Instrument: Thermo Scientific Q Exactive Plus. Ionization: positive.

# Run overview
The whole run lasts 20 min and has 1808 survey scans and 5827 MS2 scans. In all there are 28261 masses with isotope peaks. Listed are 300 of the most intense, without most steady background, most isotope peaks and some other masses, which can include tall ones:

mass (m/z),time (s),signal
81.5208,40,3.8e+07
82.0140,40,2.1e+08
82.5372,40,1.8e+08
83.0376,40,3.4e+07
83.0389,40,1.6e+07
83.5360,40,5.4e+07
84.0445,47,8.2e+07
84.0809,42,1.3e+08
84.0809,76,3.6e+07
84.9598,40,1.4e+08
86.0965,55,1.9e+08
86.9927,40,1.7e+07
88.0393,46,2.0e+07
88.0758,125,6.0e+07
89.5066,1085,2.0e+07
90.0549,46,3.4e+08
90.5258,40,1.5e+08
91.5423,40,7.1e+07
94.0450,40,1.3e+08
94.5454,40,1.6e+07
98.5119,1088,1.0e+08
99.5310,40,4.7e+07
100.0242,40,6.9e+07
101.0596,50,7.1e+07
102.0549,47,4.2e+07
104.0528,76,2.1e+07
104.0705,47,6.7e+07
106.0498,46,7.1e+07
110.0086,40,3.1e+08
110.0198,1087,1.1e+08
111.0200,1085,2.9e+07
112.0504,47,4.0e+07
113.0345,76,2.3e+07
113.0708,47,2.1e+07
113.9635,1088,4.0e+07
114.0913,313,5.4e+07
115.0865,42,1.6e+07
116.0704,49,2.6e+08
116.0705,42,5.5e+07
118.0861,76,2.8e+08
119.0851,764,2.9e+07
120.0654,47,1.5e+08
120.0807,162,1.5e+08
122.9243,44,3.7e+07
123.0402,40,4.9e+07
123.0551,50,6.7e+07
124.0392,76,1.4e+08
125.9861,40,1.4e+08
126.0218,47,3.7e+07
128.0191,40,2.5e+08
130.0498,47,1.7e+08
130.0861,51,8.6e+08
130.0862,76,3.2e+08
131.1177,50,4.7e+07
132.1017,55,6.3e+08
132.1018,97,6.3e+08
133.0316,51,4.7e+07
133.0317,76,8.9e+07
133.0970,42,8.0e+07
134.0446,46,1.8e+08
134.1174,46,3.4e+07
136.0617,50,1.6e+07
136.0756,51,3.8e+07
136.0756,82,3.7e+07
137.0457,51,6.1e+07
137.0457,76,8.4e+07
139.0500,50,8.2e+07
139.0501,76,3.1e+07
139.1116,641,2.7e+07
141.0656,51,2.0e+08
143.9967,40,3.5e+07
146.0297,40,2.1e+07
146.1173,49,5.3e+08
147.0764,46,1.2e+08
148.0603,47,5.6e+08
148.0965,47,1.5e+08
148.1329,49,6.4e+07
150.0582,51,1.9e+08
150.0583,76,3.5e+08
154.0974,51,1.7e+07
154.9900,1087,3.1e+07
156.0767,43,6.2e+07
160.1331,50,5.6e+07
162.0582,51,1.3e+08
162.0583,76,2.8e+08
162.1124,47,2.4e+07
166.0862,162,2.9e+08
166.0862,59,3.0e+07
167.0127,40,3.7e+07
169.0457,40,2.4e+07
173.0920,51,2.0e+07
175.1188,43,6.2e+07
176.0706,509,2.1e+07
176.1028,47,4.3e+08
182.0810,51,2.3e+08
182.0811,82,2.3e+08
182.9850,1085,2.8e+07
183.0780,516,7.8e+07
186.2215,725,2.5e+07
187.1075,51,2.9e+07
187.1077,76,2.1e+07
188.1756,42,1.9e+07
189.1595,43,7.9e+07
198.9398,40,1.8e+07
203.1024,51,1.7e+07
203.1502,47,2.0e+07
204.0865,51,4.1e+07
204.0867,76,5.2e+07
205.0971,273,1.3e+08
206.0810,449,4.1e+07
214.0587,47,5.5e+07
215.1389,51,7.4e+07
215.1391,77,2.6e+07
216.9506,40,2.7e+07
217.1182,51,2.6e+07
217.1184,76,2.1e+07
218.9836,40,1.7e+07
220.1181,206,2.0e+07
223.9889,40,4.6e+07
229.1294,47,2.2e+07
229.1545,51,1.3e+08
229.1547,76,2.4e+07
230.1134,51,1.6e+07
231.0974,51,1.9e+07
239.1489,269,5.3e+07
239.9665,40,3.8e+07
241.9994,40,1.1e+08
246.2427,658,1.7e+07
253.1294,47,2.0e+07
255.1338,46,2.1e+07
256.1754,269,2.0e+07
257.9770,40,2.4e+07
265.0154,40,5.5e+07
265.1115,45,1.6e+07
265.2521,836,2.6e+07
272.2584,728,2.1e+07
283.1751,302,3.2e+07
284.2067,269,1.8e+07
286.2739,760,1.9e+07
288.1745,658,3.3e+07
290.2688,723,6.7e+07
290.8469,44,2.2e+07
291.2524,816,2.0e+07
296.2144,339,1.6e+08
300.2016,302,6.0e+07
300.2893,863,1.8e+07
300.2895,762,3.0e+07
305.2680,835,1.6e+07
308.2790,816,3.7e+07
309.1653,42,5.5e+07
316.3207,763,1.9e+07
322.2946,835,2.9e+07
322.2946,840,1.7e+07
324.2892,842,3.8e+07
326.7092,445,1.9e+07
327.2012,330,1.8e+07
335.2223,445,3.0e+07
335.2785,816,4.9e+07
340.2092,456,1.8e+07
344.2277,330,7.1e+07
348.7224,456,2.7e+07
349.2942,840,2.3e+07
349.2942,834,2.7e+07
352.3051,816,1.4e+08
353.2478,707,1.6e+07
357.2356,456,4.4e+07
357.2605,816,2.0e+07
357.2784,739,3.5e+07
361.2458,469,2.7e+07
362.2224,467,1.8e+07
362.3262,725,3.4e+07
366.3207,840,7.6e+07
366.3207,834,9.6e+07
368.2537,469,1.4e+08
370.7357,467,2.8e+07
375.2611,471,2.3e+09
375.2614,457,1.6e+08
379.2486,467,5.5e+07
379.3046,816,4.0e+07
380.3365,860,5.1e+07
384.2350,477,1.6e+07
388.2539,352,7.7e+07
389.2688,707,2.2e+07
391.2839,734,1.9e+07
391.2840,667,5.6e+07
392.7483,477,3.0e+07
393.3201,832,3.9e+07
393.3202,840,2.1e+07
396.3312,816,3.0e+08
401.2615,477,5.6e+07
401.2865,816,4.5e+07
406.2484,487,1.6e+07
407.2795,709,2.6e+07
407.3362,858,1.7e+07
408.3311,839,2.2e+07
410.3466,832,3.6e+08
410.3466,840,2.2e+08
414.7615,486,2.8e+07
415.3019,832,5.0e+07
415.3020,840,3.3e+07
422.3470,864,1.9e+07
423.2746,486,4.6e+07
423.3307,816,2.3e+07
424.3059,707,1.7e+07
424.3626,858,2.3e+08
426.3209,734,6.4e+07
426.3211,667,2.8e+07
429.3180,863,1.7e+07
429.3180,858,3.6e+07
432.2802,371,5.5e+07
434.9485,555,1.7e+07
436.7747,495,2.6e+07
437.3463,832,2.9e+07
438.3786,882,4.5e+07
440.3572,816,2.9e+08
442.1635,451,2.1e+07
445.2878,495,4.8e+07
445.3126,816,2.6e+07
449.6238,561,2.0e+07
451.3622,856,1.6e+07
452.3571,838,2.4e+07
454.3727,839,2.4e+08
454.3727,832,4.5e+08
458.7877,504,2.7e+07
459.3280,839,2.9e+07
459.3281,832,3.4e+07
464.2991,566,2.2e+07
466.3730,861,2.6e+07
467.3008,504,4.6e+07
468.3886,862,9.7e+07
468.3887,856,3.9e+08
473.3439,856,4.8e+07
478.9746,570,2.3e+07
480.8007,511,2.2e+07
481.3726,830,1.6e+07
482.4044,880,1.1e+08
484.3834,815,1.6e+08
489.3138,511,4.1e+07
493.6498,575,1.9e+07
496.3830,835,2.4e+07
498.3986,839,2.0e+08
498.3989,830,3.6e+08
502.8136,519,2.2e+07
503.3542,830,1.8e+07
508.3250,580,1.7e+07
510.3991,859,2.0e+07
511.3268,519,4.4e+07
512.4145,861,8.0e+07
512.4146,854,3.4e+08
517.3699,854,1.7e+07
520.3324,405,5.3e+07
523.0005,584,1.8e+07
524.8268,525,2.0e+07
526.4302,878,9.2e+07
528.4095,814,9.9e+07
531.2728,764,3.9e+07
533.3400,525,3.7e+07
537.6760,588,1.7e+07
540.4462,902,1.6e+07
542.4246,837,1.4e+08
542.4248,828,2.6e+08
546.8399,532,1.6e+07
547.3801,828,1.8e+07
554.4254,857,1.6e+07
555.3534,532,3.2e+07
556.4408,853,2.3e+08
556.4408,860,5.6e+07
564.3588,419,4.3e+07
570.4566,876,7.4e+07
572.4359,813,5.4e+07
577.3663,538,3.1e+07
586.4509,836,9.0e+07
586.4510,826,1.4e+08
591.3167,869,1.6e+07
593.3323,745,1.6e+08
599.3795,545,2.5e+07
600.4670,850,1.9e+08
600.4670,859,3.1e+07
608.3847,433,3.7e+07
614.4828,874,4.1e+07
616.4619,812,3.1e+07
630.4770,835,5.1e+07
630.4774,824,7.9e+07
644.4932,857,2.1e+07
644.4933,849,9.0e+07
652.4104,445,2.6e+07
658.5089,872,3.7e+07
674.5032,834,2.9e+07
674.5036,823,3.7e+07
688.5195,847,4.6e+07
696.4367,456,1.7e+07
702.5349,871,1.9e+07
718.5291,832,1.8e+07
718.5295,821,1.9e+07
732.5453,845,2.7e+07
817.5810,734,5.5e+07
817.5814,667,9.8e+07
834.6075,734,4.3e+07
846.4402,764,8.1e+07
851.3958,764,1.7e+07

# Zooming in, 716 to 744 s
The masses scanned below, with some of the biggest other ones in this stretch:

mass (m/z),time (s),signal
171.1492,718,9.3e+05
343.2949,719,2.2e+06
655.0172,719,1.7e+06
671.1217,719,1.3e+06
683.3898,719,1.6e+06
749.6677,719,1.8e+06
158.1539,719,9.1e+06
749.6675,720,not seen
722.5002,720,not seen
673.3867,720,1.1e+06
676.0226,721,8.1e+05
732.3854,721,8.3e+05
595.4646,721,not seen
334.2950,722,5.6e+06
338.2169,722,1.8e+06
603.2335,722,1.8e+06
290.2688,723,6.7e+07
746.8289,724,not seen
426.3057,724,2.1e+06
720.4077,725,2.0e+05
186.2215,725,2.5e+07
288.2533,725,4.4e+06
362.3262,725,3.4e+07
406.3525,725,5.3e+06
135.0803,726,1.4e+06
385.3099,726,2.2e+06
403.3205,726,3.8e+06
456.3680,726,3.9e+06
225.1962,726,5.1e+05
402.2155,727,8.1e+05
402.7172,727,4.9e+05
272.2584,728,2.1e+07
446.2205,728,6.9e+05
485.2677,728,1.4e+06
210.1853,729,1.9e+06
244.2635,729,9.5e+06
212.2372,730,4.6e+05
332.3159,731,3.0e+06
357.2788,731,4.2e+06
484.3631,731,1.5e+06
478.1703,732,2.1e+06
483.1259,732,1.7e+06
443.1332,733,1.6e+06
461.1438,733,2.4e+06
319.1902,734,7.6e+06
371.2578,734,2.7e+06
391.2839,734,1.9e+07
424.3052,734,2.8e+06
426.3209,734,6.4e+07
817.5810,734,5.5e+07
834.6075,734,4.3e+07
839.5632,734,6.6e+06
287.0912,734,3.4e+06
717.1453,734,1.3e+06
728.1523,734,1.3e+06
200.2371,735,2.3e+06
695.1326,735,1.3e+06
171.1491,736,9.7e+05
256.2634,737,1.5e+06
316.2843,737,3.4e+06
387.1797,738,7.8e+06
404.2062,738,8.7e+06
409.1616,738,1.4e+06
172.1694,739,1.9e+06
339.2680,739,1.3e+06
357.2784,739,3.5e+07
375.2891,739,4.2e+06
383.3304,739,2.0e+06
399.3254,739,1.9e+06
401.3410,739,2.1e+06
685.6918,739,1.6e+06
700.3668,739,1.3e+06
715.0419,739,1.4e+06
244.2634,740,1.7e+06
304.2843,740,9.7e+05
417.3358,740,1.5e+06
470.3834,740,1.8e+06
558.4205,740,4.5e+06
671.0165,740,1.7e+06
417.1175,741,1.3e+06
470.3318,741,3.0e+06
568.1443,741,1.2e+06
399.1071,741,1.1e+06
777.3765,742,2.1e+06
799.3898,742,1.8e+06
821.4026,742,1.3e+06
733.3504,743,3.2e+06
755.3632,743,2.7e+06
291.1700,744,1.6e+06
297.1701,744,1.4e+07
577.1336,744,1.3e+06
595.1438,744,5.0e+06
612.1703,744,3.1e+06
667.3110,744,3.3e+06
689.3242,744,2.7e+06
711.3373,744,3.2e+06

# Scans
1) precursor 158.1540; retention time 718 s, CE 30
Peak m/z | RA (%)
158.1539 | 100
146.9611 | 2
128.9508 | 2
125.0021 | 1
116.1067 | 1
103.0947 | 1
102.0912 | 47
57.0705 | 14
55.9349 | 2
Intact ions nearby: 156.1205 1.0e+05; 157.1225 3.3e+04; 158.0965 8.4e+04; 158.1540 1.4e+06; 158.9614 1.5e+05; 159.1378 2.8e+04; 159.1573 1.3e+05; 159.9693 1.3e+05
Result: Likely formula C9H19NO ([M+H]+, ion C9H20NO+). (p = 0.96).
Annotated peaks:
  158.1539 precursor
  102.0912 C5H12NO+ (loss of C4H8)
  57.0705 C4H9+

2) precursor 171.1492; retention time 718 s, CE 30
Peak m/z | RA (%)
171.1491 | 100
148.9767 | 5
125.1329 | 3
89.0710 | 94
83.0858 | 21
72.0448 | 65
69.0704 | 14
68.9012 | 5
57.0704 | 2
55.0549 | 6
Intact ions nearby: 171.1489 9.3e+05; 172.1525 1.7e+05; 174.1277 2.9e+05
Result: Likely formula C9H18N2O ([M+H]+, ion C9H19N2O+). (p = 0.90).
Annotated peaks:
  171.1491 precursor
  89.0710 C3H9N2O+ (loss of C6H10)
  83.0858 C6H11+ (loss of C3H8N2O)
  72.0448 C3H6NO+ (loss of C6H13N)
  69.0704 C5H9+
  55.0549 C4H7+
Chance of each structure for C9H18N2O [M+H]+:
  3-Cyclohexyl-1,1-dimethylurea, CN(C)C(=O)NC1CCCCC1: 0.28
  none of these: 0.72

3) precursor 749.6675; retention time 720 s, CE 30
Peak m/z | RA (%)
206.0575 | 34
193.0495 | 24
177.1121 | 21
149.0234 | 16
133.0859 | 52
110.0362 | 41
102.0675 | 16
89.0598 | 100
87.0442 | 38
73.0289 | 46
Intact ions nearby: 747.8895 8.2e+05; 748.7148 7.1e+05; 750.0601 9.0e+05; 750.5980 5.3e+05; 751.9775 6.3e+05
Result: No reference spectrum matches. No formula scored well. Small ions: 89.0598 C4H9O2+, 87.0442 C4H7O2+, 73.0289 C3H5O2+.

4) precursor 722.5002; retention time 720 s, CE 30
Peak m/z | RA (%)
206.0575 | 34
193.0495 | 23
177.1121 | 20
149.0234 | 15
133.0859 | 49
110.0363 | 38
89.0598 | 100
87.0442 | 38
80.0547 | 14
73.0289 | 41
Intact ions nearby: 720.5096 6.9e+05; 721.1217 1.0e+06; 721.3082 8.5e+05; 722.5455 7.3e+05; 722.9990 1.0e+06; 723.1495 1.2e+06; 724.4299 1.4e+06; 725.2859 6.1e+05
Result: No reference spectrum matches. No formula scored well. Small ions: 89.0598 C4H9O2+, 87.0442 C4H7O2+, 73.0289 C3H5O2+.

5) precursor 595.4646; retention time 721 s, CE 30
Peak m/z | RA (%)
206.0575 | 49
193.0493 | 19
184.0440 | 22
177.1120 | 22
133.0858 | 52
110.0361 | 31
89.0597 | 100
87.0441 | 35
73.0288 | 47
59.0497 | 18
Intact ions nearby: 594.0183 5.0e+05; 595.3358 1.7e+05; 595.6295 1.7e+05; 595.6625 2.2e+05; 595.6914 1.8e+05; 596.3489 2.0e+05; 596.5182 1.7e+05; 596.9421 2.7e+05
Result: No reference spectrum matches. No formula scored well. Small ions: 89.0597 C4H9O2+, 87.0441 C4H7O2+, 73.0288 C3H5O2+, 59.0497 C3H7O+.

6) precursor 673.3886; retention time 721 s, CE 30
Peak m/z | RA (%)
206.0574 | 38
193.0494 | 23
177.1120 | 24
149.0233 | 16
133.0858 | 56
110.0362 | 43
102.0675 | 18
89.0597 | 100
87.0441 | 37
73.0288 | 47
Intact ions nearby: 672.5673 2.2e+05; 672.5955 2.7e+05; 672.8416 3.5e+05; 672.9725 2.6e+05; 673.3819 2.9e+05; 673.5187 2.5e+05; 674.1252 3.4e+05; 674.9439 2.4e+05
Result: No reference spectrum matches. No formula scored well. Small ions: 89.0597 C4H9O2+, 87.0441 C4H7O2+, 73.0288 C3H5O2+. The spectrum may be mixed.

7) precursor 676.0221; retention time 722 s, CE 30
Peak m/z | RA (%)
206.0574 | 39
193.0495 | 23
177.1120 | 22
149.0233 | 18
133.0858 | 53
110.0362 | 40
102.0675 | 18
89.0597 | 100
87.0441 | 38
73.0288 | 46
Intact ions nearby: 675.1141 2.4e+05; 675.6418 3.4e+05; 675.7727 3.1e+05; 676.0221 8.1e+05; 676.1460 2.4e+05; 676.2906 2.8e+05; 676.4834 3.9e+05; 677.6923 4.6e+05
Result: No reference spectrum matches. No formula scored well. Small ions: 89.0597 C4H9O2+, 87.0441 C4H7O2+, 73.0288 C3H5O2+. The spectrum may be mixed.

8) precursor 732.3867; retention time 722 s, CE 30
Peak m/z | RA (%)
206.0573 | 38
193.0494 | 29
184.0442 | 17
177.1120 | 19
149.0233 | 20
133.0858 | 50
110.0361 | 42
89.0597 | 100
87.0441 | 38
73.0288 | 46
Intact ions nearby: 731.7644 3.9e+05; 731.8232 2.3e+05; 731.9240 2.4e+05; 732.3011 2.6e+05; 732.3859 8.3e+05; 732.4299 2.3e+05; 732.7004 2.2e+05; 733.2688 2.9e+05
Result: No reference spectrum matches. No formula scored well. Small ions: 89.0597 C4H9O2+, 87.0441 C4H7O2+, 73.0288 C3H5O2+. The spectrum may be mixed.

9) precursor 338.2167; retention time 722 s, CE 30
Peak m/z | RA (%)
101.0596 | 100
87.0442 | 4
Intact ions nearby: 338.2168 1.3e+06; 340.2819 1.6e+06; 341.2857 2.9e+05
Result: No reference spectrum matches. Candidate ion formulas, none certain: C15H32NO7+, score 0.89. The first would be C15H28O7 as [M+NH4]+. Small ions: 101.0596 C5H9O2+.

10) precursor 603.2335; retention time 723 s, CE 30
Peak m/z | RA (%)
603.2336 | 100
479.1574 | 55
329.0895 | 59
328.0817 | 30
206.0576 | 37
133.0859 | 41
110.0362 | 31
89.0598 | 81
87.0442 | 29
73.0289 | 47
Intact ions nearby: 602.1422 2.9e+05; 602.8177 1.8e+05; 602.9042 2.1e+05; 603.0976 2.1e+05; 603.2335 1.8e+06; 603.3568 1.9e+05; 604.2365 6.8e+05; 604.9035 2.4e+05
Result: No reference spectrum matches. Candidate ion formulas, none certain: C33H35N2O9+, score 0.35. Small ions: 89.0598 C4H9O2+, 87.0442 C4H7O2+, 73.0289 C3H5O2+.

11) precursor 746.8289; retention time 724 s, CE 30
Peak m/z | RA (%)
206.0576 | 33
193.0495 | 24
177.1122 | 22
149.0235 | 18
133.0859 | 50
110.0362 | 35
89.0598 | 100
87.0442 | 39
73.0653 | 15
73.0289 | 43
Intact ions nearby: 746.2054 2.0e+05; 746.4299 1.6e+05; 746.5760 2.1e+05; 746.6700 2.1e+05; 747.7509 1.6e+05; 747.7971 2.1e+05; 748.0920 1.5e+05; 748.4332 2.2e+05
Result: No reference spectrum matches. No formula scored well. Small ions: 89.0598 C4H9O2+, 87.0442 C4H7O2+, 73.0653 C4H9O+, 73.0289 C3H5O2+.

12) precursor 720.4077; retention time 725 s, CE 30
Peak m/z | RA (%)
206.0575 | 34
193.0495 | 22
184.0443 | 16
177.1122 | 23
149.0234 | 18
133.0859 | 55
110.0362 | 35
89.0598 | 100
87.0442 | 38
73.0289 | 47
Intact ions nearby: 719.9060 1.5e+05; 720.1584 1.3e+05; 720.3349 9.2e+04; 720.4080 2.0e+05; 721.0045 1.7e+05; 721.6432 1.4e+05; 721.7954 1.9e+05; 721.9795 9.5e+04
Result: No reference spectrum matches. Candidate ion formulas, none certain: C35H63NO12P+, score 0.60. Under C35H63NO12P+: fragments: 206.0575 C7H13NO4P+, 193.0495 C10H9O4+, 184.0443 C4H10NO7+, 177.1122 C8H17O4+, 149.0234 C8H5O3+, 89.0598 C4H9O2+, 87.0442 C4H7O2+, 73.0289 C3H5O2+. The spectrum may be mixed.

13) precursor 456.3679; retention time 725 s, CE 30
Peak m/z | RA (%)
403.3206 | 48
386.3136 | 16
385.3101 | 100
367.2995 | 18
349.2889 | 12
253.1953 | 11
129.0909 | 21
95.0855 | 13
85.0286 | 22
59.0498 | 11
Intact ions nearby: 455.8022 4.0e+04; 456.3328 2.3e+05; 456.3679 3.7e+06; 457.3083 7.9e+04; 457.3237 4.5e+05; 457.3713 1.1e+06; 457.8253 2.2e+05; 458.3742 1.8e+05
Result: Composition C26H50NO5+; not identified further. (p = 0.99).
Annotated peaks:
  403.3206 C26H43O3+ (loss of 2 H2O + NH3)
  385.3101 C26H41O2+
  367.2995 C26H39O+
  129.0909 C7H13O2+
  95.0855 C7H11+
  85.0286 C4H5O2+
  59.0498 C3H7O+

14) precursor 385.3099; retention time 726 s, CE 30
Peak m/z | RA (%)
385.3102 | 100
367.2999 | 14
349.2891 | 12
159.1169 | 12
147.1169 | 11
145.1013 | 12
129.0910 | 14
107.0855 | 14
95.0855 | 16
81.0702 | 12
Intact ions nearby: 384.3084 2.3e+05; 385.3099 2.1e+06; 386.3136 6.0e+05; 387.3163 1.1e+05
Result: Comes out with scan 13, which has this ion among its fragments, so it may be a piece broken off in the ion source. Going by this scan only: Composition C26H41O2+; not identified further. (p = 1.00). Likely class: Steroids and steroid derivatives.
Annotated peaks:
  385.3102 precursor
  367.2999 C26H39O+ (loss of H2O)
  349.2891 C26H37+ (loss of 2 H2O)
  159.1169 C12H15+
  147.1169 C11H15+
  145.1013 C11H13+
  129.0910 C7H13O2+
  107.0855 C8H11+
  95.0855 C7H11+
  81.0702 C6H9+

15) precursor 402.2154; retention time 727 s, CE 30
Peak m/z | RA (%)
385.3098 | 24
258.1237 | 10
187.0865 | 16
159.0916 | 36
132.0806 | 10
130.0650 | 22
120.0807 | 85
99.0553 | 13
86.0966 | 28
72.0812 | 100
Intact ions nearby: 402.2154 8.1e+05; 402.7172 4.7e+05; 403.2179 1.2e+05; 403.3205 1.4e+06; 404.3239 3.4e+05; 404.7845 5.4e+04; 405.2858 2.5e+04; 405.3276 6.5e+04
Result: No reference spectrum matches. Candidate ion formulas, none certain: C23H29N3NaO2+, score 0.08. Small ions: 159.0916 C10H11N2+, 132.0806 C9H10N+, 130.0650 C9H8N+, 120.0807 C8H10N+, 99.0553 C4H7N2O+, 86.0966 C5H12N+, 72.0812 C4H10N+.

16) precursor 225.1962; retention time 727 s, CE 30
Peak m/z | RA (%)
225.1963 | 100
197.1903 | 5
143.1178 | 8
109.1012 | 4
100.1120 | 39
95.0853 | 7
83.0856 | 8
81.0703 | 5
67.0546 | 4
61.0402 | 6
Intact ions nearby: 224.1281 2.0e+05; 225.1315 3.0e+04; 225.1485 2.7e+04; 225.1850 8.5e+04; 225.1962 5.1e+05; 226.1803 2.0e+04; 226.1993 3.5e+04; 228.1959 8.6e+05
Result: Likely formula C13H24N2O ([M+H]+, ion C13H25N2O+). (p = 0.97).
Annotated peaks:
  225.1963 precursor
  143.1178 C7H15N2O+ (loss of C6H10)
  109.1012 C8H13+
  100.1120 C6H14N+
  95.0853 C7H11+
  83.0856 C6H11+
  81.0703 C6H9+
  67.0546 C5H7+

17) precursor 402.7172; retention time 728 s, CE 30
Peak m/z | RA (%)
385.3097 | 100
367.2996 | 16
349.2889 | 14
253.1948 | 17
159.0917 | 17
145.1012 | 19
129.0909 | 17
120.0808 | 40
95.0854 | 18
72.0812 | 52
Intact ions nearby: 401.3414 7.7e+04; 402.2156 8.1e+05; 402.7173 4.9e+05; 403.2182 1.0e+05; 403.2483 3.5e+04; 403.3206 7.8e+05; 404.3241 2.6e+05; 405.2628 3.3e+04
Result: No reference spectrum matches. No formula scored well. Small ions: 159.0917 C10H11N2+, 145.1012 C11H13+, 129.0909 C7H13O2+, 120.0808 C8H10N+, 95.0854 C7H11+, 72.0812 C4H10N+. The spectrum may be mixed.

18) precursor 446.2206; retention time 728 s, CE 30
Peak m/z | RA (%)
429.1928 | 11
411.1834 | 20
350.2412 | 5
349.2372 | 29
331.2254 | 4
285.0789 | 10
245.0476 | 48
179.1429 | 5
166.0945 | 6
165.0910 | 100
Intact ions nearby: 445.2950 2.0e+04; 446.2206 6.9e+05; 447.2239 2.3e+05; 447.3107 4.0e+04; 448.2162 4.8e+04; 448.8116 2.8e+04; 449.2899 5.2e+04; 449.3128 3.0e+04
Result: Tentative composition C21H36NO7S+. (p = 0.53).
Annotated peaks:
  429.1928 C21H33O7S+ (loss of NH3)
  411.1834 C21H31O6S+ (loss of H2O + NH3)
  349.2372 C21H33O4+ (loss of H3NO3S)
  285.0789 C13H17O5S+
  245.0476 C10H13O5S+
  179.1429 C12H19O+
  165.0910 C10H13O2+

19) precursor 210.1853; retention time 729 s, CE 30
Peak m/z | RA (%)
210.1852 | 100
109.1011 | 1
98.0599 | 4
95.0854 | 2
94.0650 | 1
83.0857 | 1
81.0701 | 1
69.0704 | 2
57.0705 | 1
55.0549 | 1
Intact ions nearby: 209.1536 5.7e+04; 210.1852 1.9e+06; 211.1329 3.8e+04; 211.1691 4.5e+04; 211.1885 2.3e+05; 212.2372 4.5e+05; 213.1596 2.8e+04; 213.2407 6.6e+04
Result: Likely formula C13H23NO ([M+H]+, ion C13H24NO+). (p = 0.71).
Annotated peaks:
  210.1852 precursor
  109.1011 C8H13+
  98.0599 C5H8NO+
  95.0854 C7H11+
  94.0650 C6H8N+
  83.0857 C6H11+
  81.0701 C6H9+
  69.0704 C5H9+
  57.0705 C4H9+
  55.0549 C4H7+

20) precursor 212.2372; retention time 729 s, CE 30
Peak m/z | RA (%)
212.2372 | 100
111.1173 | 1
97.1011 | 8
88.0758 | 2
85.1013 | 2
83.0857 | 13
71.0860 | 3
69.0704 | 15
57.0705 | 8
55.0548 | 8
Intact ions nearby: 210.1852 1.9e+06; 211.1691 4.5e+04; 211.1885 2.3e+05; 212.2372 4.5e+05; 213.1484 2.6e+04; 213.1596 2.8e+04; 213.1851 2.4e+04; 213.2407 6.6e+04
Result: Composition C14H30N+; not identified further. (p = 1.00).
Annotated peaks:
  212.2372 precursor
  111.1173 C8H15+
  97.1011 C7H13+
  85.1013 C6H13+
  83.0857 C6H11+
  71.0860 C5H11+
  69.0704 C5H9+
  57.0705 C4H9+
  55.0548 C4H7+

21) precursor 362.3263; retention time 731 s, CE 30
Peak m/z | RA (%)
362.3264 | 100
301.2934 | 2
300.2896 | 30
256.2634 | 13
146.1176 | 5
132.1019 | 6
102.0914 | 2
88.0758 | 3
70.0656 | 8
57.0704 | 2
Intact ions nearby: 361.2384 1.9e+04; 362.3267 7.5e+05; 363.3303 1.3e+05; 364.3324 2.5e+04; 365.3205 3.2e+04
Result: Composition C20H44NO4+; not identified further. (p = 1.00).
Annotated peaks:
  362.3264 precursor
  300.2896 C18H38NO2+ (loss of C2H6O2)
  256.2634 C16H34NO+
  146.1176 C7H16NO2+
  132.1019 C6H14NO2+
  102.0914 C5H12NO+
  88.0758 C4H10NO+
  70.0656 C4H8N+
  57.0704 C4H9+

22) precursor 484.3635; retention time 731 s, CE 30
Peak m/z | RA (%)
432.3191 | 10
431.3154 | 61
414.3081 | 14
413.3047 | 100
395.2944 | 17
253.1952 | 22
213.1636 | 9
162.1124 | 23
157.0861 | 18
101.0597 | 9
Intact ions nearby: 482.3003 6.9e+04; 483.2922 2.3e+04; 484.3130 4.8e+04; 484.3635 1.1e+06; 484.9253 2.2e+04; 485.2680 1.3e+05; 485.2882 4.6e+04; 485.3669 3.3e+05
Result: Composition C27H50NO6+; not identified further. (p = 0.99). Likely class: Steroids and steroid derivatives.
Annotated peaks:
  431.3154 C27H43O4+ (loss of 2 H2O + NH3)
  413.3047 C27H41O3+
  395.2944 C27H39O2+
  253.1952 C19H25+
  213.1636 C16H21+
  162.1124 C7H16NO3+
  157.0861 C8H13O3+
  101.0597 C5H9O2+

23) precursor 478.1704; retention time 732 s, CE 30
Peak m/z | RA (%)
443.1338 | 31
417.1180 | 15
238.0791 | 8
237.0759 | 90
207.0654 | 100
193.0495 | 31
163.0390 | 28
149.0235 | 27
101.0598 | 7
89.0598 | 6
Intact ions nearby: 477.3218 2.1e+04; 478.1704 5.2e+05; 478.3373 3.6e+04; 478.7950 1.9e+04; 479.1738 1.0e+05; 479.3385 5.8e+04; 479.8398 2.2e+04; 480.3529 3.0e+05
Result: Likely formula C23H24O10 ([M+NH4]+, ion C23H28NO10+). (p = 0.97). Likely class: Carboxylic acids and derivatives.
Annotated peaks:
  443.1338 C23H23O9+ (loss of H2O + NH3)
  417.1180 C21H21O9+ (loss of C2H7NO)
  237.0759 C12H13O5+
  207.0654 C11H11O4+
  193.0495 C10H9O4+
  163.0390 C9H7O3+
  149.0235 C8H5O3+
  101.0598 C5H9O2+
  89.0598 C4H9O2+

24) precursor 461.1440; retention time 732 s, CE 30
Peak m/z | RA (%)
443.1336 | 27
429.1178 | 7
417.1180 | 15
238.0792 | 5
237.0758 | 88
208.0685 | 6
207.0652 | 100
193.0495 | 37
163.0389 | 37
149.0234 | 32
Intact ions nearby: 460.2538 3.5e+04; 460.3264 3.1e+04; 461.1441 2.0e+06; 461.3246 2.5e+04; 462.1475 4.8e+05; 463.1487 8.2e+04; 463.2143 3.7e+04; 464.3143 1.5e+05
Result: Appears at about the same time as scan 23, and together they fit one molecule, C23H24O10, as [M+NH4]+ there and [M+H]+ here. The ion is then C23H25O10+.
Annotated peaks:
  443.1336 C23H23O9+ (loss of H2O)
  429.1178 C22H21O9+ (loss of CH4O)
  417.1180 C21H21O9+ (loss of C2H4O)
  237.0758 C12H13O5+
  207.0652 C11H11O4+
  193.0495 C10H9O4+
  163.0389 C9H7O3+
  149.0234 C8H5O3+
Chance of each structure for C23H24O10 [M+H]+:
  COC(=O)c1ccc(C(=O)OCCOCCOC(=O)c2ccc(C(=O)OCCO)cc2)cc1 (in silico): 0.12
  COCCOC(=O)c1ccc(C(=O)OCCOC(=O)c2ccc(C(=O)OCCO)cc2)cc1: 0.04
  none of these: 0.84

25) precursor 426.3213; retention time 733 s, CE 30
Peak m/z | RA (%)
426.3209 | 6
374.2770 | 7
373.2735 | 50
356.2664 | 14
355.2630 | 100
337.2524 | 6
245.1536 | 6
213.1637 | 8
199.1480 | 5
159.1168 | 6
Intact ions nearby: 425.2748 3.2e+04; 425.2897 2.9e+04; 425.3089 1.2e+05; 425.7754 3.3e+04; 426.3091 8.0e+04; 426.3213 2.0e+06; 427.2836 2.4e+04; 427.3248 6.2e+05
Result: cholic acid, C24H40O5, [M+NH4]+, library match (level 2). SMILES CC(CCC(=O)O)C1CCC2C3C(O)CC4CC(O)CCC4(C)C3CC(O)C12C.
Annotated peaks:
  426.3209 precursor
  373.2735 C24H37O3+ (loss of 2 H2O + NH3)
  355.2630 C24H35O2+
  337.2524 C24H33O+
  213.1637 C16H21+
  199.1480 C15H19+
  159.1168 C12H15+

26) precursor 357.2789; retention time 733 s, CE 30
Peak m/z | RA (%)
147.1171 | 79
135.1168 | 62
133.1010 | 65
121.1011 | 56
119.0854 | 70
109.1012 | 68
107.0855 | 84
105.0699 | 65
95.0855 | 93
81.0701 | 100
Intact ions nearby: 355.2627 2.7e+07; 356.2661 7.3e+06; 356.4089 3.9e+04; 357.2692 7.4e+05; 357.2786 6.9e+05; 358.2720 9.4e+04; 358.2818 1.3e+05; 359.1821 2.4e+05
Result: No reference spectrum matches. Candidate ion formulas, none certain: C24H37O2+, score 0.34. Small ions: 147.1171 C11H15+, 135.1168 C10H15+, 121.1011 C9H13+, 119.0854 C9H11+, 109.1012 C8H13+, 107.0855 C8H11+, 105.0699 C8H9+, 95.0855 C7H11+, 81.0701 C6H9+. The spectrum may be mixed.

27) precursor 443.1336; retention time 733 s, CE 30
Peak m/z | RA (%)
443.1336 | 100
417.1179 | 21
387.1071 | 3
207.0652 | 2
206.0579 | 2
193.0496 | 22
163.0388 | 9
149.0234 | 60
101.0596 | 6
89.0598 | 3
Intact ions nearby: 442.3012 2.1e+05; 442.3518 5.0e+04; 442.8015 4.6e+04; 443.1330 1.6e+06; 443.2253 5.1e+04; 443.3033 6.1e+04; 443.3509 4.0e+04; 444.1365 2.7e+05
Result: Comes out with scan 23, and together they fit one molecule, C23H24O10, as [M+NH4]+ there and [M+H-H2O]+ here. That would make the ion C23H23O9+.
Annotated peaks:
  443.1336 precursor
  417.1179 C21H21O9+ (loss of C2H2)
  387.1071 C20H19O8+ (loss of C3H4O)
  193.0496 C10H9O4+
  163.0388 C9H7O3+
  149.0234 C8H5O3+
  101.0596 C5H9O2+
  89.0598 C4H9O2+

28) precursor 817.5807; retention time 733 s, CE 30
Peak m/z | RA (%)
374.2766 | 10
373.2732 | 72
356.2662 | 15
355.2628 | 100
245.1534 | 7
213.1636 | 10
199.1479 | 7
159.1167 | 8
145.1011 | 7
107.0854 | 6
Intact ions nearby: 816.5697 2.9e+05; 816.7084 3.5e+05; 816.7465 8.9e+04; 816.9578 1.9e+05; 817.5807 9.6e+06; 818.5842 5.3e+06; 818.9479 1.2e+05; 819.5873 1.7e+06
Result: Appears at about the same time as scan 25, and together they fit one molecule, C24H40O5, as [M+NH4]+ there and [2M+H]+ here. The ion is then C48H81O10+.
Annotated peaks:
  373.2732 C24H37O3+
  355.2628 C24H35O2+
  245.1534 C16H21O2+
  213.1636 C16H21+
  199.1479 C15H19+
  159.1167 C12H15+
  145.1011 C11H13+
  107.0854 C8H11+

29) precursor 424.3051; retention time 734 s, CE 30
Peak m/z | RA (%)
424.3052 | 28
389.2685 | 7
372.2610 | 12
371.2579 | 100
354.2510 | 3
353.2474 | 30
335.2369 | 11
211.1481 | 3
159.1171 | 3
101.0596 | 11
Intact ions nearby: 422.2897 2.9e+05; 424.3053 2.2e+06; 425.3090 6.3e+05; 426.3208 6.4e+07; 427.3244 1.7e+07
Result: [M+NH4]+ of C24H38O5; probably 3-Dehydrocholic acid, CC(CCC(=O)O)C1CCC2C3C(O)CC4CC(=O)CCC4(C)C3CC(O)C12C or a near isomer. (p = 0.88). Likely class: Steroids and steroid derivatives.
Annotated peaks:
  424.3052 precursor
  389.2685 C24H37O4+ (loss of H2O + NH3)
  371.2579 C24H35O3+ (loss of 2 H2O + NH3)
  353.2474 C24H33O2+
  335.2369 C24H31O+
  101.0596 C5H9O2+
Chance of each structure for C24H38O5 [M+NH4]+:
  3-Dehydrocholic acid, CC(CCC(=O)O)C1CCC2C3C(O)CC4CC(=O)CCC4(C)C3CC(O)C12C: 0.20
  none of these: 0.80

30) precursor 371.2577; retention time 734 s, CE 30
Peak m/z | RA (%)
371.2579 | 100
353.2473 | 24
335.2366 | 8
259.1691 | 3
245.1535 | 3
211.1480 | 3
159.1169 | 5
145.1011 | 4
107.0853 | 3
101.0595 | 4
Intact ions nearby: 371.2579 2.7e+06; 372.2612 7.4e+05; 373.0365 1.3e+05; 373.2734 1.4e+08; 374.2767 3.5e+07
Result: Elutes with scan 29, and together they fit one molecule, C24H38O5, as [M+NH4]+ there and [M+H-2H2O]+ here. That would make the ion C24H35O3+.
Annotated peaks:
  371.2579 precursor
  353.2473 C24H33O2+ (loss of H2O)
  335.2366 C24H31O+ (loss of 2 H2O)
  259.1691 C17H23O2+
  245.1535 C16H21O2+
  211.1480 C16H19+
  159.1169 C12H15+
  145.1011 C11H13+
  107.0853 C8H11+
  101.0595 C5H9O2+

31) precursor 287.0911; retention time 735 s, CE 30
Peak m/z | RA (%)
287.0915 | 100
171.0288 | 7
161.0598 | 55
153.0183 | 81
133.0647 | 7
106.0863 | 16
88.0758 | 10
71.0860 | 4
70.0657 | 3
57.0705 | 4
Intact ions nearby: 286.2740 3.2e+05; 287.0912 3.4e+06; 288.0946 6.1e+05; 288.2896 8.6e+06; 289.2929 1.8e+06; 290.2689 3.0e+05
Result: Level 2: isosakuranetin | C16H14O5 | [M+H]+ | COc1ccc(C2CC(=O)c3c(O)cc(O)cc3O2)cc1. Class: Phenylpropanoids and polyketides > Flavonoids.
Annotated peaks:
  287.0915 precursor
  171.0288 C7H7O5+
  161.0598 C10H9O2+
  153.0183 C7H5O4+
  133.0647 C9H9O+

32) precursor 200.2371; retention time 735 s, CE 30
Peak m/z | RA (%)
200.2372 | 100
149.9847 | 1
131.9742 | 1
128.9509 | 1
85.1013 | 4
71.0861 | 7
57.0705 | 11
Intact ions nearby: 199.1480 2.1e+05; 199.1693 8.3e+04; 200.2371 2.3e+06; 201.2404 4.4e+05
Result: Composition C13H30N+; not identified further. (p = 1.00). Likely class: Organonitrogen compounds.
Annotated peaks:
  200.2372 precursor
  85.1013 C6H13+
  71.0861 C5H11+
  57.0705 C4H9+

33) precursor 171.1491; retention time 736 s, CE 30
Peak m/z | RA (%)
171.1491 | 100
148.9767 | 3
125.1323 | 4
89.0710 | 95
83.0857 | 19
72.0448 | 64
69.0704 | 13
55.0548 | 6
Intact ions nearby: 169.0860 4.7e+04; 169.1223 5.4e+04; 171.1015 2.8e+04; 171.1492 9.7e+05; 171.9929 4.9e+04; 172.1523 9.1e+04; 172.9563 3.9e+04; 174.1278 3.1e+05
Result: Likely formula C9H18N2O ([M+H]+, ion C9H19N2O+). (p = 0.89).
Annotated peaks:
  171.1491 precursor
  89.0710 C3H9N2O+ (loss of C6H10)
  83.0857 C6H11+ (loss of C3H8N2O)
  72.0448 C3H6NO+ (loss of C6H13N)
  69.0704 C5H9+
  55.0548 C4H7+
Chance of each structure for C9H18N2O [M+H]+:
  3-Cyclohexyl-1,1-dimethylurea, CN(C)C(=O)NC1CCCCC1: 0.28
  none of these: 0.72

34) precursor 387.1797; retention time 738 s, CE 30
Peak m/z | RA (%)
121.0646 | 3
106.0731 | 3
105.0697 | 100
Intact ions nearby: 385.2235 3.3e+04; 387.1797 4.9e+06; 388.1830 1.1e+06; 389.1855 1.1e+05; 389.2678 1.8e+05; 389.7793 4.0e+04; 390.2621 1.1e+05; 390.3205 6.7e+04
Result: Composition C22H27O6+; not identified further. (p = 0.99).
Annotated peaks:
  105.0697 C8H9+

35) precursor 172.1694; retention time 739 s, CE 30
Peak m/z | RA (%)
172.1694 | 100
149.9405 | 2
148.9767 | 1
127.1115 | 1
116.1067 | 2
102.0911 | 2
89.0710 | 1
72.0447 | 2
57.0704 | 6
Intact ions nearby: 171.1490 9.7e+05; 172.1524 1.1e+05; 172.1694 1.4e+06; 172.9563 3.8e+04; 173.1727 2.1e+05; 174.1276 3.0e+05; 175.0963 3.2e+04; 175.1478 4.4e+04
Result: Likely formula C10H21NO ([M+H]+, ion C10H22NO+). (p = 0.99).
Annotated peaks:
  172.1694 precursor
  127.1115 C8H15O+ (loss of C2H7N)
  116.1067 C6H14NO+ (loss of C4H8)
  102.0911 C5H12NO+ (loss of C5H10)
  72.0447 C3H6NO+
  57.0704 C4H9+
Chance of each structure for C10H21NO [M+H]+:
  N,N-Dimethyloctanamide, CCCCCCCC(=O)N(C)C: 0.18
  none of these: 0.82

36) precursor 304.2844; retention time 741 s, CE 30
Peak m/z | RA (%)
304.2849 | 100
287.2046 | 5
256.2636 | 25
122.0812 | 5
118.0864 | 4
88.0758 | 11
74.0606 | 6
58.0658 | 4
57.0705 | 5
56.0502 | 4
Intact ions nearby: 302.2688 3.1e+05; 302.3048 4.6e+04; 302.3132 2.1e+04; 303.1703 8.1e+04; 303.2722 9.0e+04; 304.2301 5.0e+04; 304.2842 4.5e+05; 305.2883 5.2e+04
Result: Composition C17H38NO3+; not identified further. (p = 0.98). Likely class: Organonitrogen compounds.
Annotated peaks:
  304.2849 precursor
  256.2636 C16H34NO+ (loss of CH4O2)
  122.0812 C4H12NO3+
  118.0864 C5H12NO2+
  88.0758 C4H10NO+
  74.0606 C3H8NO+
  58.0658 C3H8N+
  57.0705 C4H9+
  56.0502 C3H6N+

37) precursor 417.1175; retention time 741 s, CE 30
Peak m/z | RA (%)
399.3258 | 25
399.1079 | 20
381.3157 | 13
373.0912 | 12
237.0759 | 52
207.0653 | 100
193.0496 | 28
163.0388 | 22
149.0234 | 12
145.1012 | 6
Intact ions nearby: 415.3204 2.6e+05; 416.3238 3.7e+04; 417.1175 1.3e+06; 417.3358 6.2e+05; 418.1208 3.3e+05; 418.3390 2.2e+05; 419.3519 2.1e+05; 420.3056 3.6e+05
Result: Tentatively COC(=O)c1ccc(C(=O)OCCOC(=O)c2ccc(C(=O)OCCO)cc2)cc1 (C21H20O9, [M+H]+). (p = 0.62).
Annotated peaks:
  399.1079 C21H19O8+ (loss of H2O)
  373.0912 C19H17O8+ (loss of C2H4O)
  237.0759 C12H13O5+
  207.0653 C11H11O4+
  193.0496 C10H9O4+
  163.0388 C9H7O3+
  149.0234 C8H5O3+
  145.1012 C11H13+
Chance of each structure for C21H20O9 [M+H]+:
  COC(=O)c1ccc(C(=O)OCCOC(=O)c2ccc(C(=O)OCCO)cc2)cc1: 0.62
  none of these: 0.38

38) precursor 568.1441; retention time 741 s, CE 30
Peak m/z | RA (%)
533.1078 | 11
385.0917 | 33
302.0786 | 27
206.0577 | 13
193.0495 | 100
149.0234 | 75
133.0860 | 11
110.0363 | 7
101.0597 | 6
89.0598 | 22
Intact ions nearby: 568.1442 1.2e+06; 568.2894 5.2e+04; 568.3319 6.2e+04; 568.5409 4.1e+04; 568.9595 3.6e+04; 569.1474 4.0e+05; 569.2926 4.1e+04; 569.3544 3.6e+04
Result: [M+NH4]+ of C28H22O12; a weak lead is O=C(O)c1ccc(C(=O)OCCOC(=O)c2ccc(C(=O)OCCOC(=O)c3ccc(C(=O)O)cc3)cc2)cc1 or something close to it. (p = 0.50). Likely class: Carboxylic acids and derivatives.
Annotated peaks:
  533.1078 C28H21O11+ (loss of H2O + NH3)
  385.0917 C20H17O8+
  302.0786 C16H14O6+•
  206.0577 C11H10O4+•
  193.0495 C10H9O4+
  149.0234 C8H5O3+
  101.0597 C5H9O2+
  89.0598 C4H9O2+
Chance of each structure for C28H22O12 [M+NH4]+:
  O=C(O)c1ccc(C(=O)OCCOC(=O)c2ccc(C(=O)OCCOC(=O)c3ccc(C(=O)O)cc3)cc2)cc1: 0.35
  O=C(O)c1ccccc1C(=O)OCCOC(=O)c1ccccc1C(=O)OCCOC(=O)c1ccccc1C(=O)O (in silico): 0.04
  none of these: 0.61

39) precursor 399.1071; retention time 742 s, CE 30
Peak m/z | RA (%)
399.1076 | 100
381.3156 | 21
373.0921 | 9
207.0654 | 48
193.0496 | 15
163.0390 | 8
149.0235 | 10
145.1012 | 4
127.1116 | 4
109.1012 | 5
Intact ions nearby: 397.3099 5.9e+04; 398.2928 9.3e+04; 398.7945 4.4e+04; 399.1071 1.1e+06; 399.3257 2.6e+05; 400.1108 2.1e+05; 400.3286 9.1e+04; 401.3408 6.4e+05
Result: Elutes with scan 37, and together they fit one molecule, C21H20O9, as [M+H]+ there and [M+H-H2O]+ here. That would make the ion C21H19O8+.
Annotated peaks:
  399.1076 precursor
  373.0921 C19H17O8+ (loss of C2H2)
  207.0654 C11H11O4+
  193.0496 C10H9O4+
  163.0390 C9H7O3+
  149.0235 C8H5O3+
  145.1012 C11H13+

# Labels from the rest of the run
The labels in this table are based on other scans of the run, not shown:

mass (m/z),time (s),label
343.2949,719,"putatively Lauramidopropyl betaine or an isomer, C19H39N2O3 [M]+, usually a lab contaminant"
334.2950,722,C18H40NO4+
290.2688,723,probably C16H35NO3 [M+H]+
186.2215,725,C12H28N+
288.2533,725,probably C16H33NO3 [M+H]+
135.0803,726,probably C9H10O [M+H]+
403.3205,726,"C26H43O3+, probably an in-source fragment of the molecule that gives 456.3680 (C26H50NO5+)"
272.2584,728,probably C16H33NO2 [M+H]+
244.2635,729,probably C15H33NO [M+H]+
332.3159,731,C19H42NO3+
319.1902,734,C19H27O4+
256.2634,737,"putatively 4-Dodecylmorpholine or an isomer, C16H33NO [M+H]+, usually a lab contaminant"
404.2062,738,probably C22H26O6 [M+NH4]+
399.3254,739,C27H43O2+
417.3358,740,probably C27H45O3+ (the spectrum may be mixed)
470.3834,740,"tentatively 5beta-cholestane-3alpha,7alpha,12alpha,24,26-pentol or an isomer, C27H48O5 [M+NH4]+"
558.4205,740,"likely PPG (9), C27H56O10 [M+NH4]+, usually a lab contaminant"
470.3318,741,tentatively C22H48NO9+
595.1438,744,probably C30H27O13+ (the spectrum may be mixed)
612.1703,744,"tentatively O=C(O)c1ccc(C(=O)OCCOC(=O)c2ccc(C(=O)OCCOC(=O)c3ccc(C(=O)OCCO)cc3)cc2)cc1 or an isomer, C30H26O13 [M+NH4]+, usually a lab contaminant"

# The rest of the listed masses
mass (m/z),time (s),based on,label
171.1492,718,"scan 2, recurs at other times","probably C9H18N2O [M+H]+ (perhaps background, or a peak's tail)"
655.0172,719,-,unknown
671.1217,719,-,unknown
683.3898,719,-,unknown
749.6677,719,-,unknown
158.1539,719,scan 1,probably C9H19NO [M+H]+
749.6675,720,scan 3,unknown
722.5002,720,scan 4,unknown
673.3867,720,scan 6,unknown
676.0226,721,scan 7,unknown
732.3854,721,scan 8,unknown
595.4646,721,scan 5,unknown
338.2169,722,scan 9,unknown
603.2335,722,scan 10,unknown
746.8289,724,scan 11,unknown
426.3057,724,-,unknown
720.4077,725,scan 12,unknown
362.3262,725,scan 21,C20H44NO4+
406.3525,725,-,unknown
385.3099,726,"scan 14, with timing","C26H41O2+, probably an in-source fragment of the molecule that gives 456.3680 (C26H50NO5+)"
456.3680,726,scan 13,C26H50NO5+
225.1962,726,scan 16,probably C13H24N2O [M+H]+
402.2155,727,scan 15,unknown
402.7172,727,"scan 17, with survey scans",probably an isotope peak of 402.2155
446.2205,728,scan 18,tentatively C21H36NO7S+
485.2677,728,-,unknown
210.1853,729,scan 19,probably C13H23NO [M+H]+
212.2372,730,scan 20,C14H30N+
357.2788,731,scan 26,unknown
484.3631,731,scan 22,C27H50NO6+
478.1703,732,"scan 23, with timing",probably [M+NH4]+ of the molecule that gives 461.1438 (C23H24O10)
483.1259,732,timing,probably [M+Na]+ of the molecule that gives 461.1438 (C23H24O10)
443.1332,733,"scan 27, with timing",probably [M+H-H2O]+ of the molecule that gives 461.1438 (C23H24O10)
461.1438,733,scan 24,probably C23H24O10 [M+H]+
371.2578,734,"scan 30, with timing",probably [M+H-2H2O]+ of the molecule that gives 424.3052 (likely 3-Dehydrocholic acid or an isomer)
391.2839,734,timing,probably [M+H-H2O]+ of the molecule that gives 426.3209 (putatively cholic acid)
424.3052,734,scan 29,"likely 3-Dehydrocholic acid or an isomer, C24H38O5 [M+NH4]+"
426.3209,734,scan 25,"putatively cholic acid, C24H40O5 [M+NH4]+"
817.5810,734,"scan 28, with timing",probably [2M+H]+ of the molecule that gives 426.3209 (putatively cholic acid)
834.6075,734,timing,probably [2M+NH4]+ of the molecule that gives 426.3209 (putatively cholic acid)
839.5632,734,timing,probably [2M+Na]+ of the molecule that gives 426.3209 (putatively cholic acid)
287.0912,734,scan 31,"putatively isosakuranetin, C16H14O5 [M+H]+"
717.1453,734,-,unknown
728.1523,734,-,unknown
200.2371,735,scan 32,C13H30N+
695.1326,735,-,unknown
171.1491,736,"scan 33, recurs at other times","probably C9H18N2O [M+H]+ (perhaps background, or a peak's tail)"
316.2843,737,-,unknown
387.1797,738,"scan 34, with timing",probably [M+H]+ of the molecule that gives 404.2062 (C22H26O6)
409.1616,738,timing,probably [M+Na]+ of the molecule that gives 404.2062 (C22H26O6)
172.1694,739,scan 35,probably C10H21NO [M+H]+
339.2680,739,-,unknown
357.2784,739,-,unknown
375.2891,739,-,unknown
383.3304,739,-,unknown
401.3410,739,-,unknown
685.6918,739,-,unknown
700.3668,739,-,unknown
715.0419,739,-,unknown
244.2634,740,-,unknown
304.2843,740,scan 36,C17H38NO3+
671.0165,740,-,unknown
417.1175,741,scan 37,"tentatively COC(=O)c1ccc(C(=O)OCCOC(=O)c2ccc(C(=O)OCCO)cc2)cc1, C21H20O9 [M+H]+, usually a lab contaminant"
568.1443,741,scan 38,"tentatively O=C(O)c1ccc(C(=O)OCCOC(=O)c2ccc(C(=O)OCCOC(=O)c3ccc(C(=O)O)cc3)cc2)cc1 or an isomer, C28H22O12 [M+NH4]+, usually a lab contaminant"
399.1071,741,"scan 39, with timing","probably [M+H-H2O]+ of the molecule that gives 417.1175 (C21H20O9), usually a lab contaminant"
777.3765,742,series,"probably an ethoxylated polymer, in a series with steps of C2H4O"
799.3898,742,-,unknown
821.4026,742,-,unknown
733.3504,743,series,"probably an ethoxylated polymer, in a series with steps of C2H4O"
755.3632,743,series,"probably an ethoxylated polymer, in a series with steps of C2H4O"
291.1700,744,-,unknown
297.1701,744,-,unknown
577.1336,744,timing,"probably [M+H-H2O]+ of the molecule that gives 612.1703 (C30H26O13), usually a lab contaminant"
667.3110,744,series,"probably an ethoxylated polymer, in a series with steps of C2H4O"
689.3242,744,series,"probably an ethoxylated polymer, in a series with steps of C2H4O"
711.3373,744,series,"probably an ethoxylated polymer, in a series with steps of C2H4O"

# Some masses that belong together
- At 733 s, 4 masses probably come from one molecule, C23H24O10: 461.1438 [M+H]+, 483.1259 [M+Na]+, 478.1703 [M+NH4]+ and 443.1332 [M+H-H2O]+.
- At 734 s, 5 masses probably come from one molecule, putatively cholic acid (C24H40O5): 426.3209 [M+NH4]+, 391.2839 [M+H-H2O]+, 817.5810 [2M+H]+, 839.5632 [2M+Na]+ and 834.6075 [2M+NH4]+.
- At 734 s, 2 masses probably come from one molecule, likely 3-Dehydrocholic acid or an isomer (C24H38O5): 424.3052 [M+NH4]+ and 371.2578 [M+H-2H2O]+.
- At 738 s, 3 masses probably come from one molecule, C22H26O6: 404.2062 [M+NH4]+, 387.1797 [M+H]+ and 409.1616 [M+Na]+.
- At 741 s, 2 masses probably come from one molecule, tentatively COC(=O)c1ccc(C(=O)OCCOC(=O)c2ccc(C(=O)OCCO)cc2)cc1 (C21H20O9), usually a lab contaminant: 417.1175 [M+H]+ and 399.1071 [M+H-H2O]+.
- At 744 s, 2 masses probably come from one molecule, tentatively O=C(O)c1ccc(C(=O)OCCOC(=O)c2ccc(C(=O)OCCOC(=O)c3ccc(C(=O)OCCO)cc3)cc2)cc1 or an isomer (C30H26O13), usually a lab contaminant: 612.1703 [M+NH4]+ and 577.1336 [M+H-H2O]+.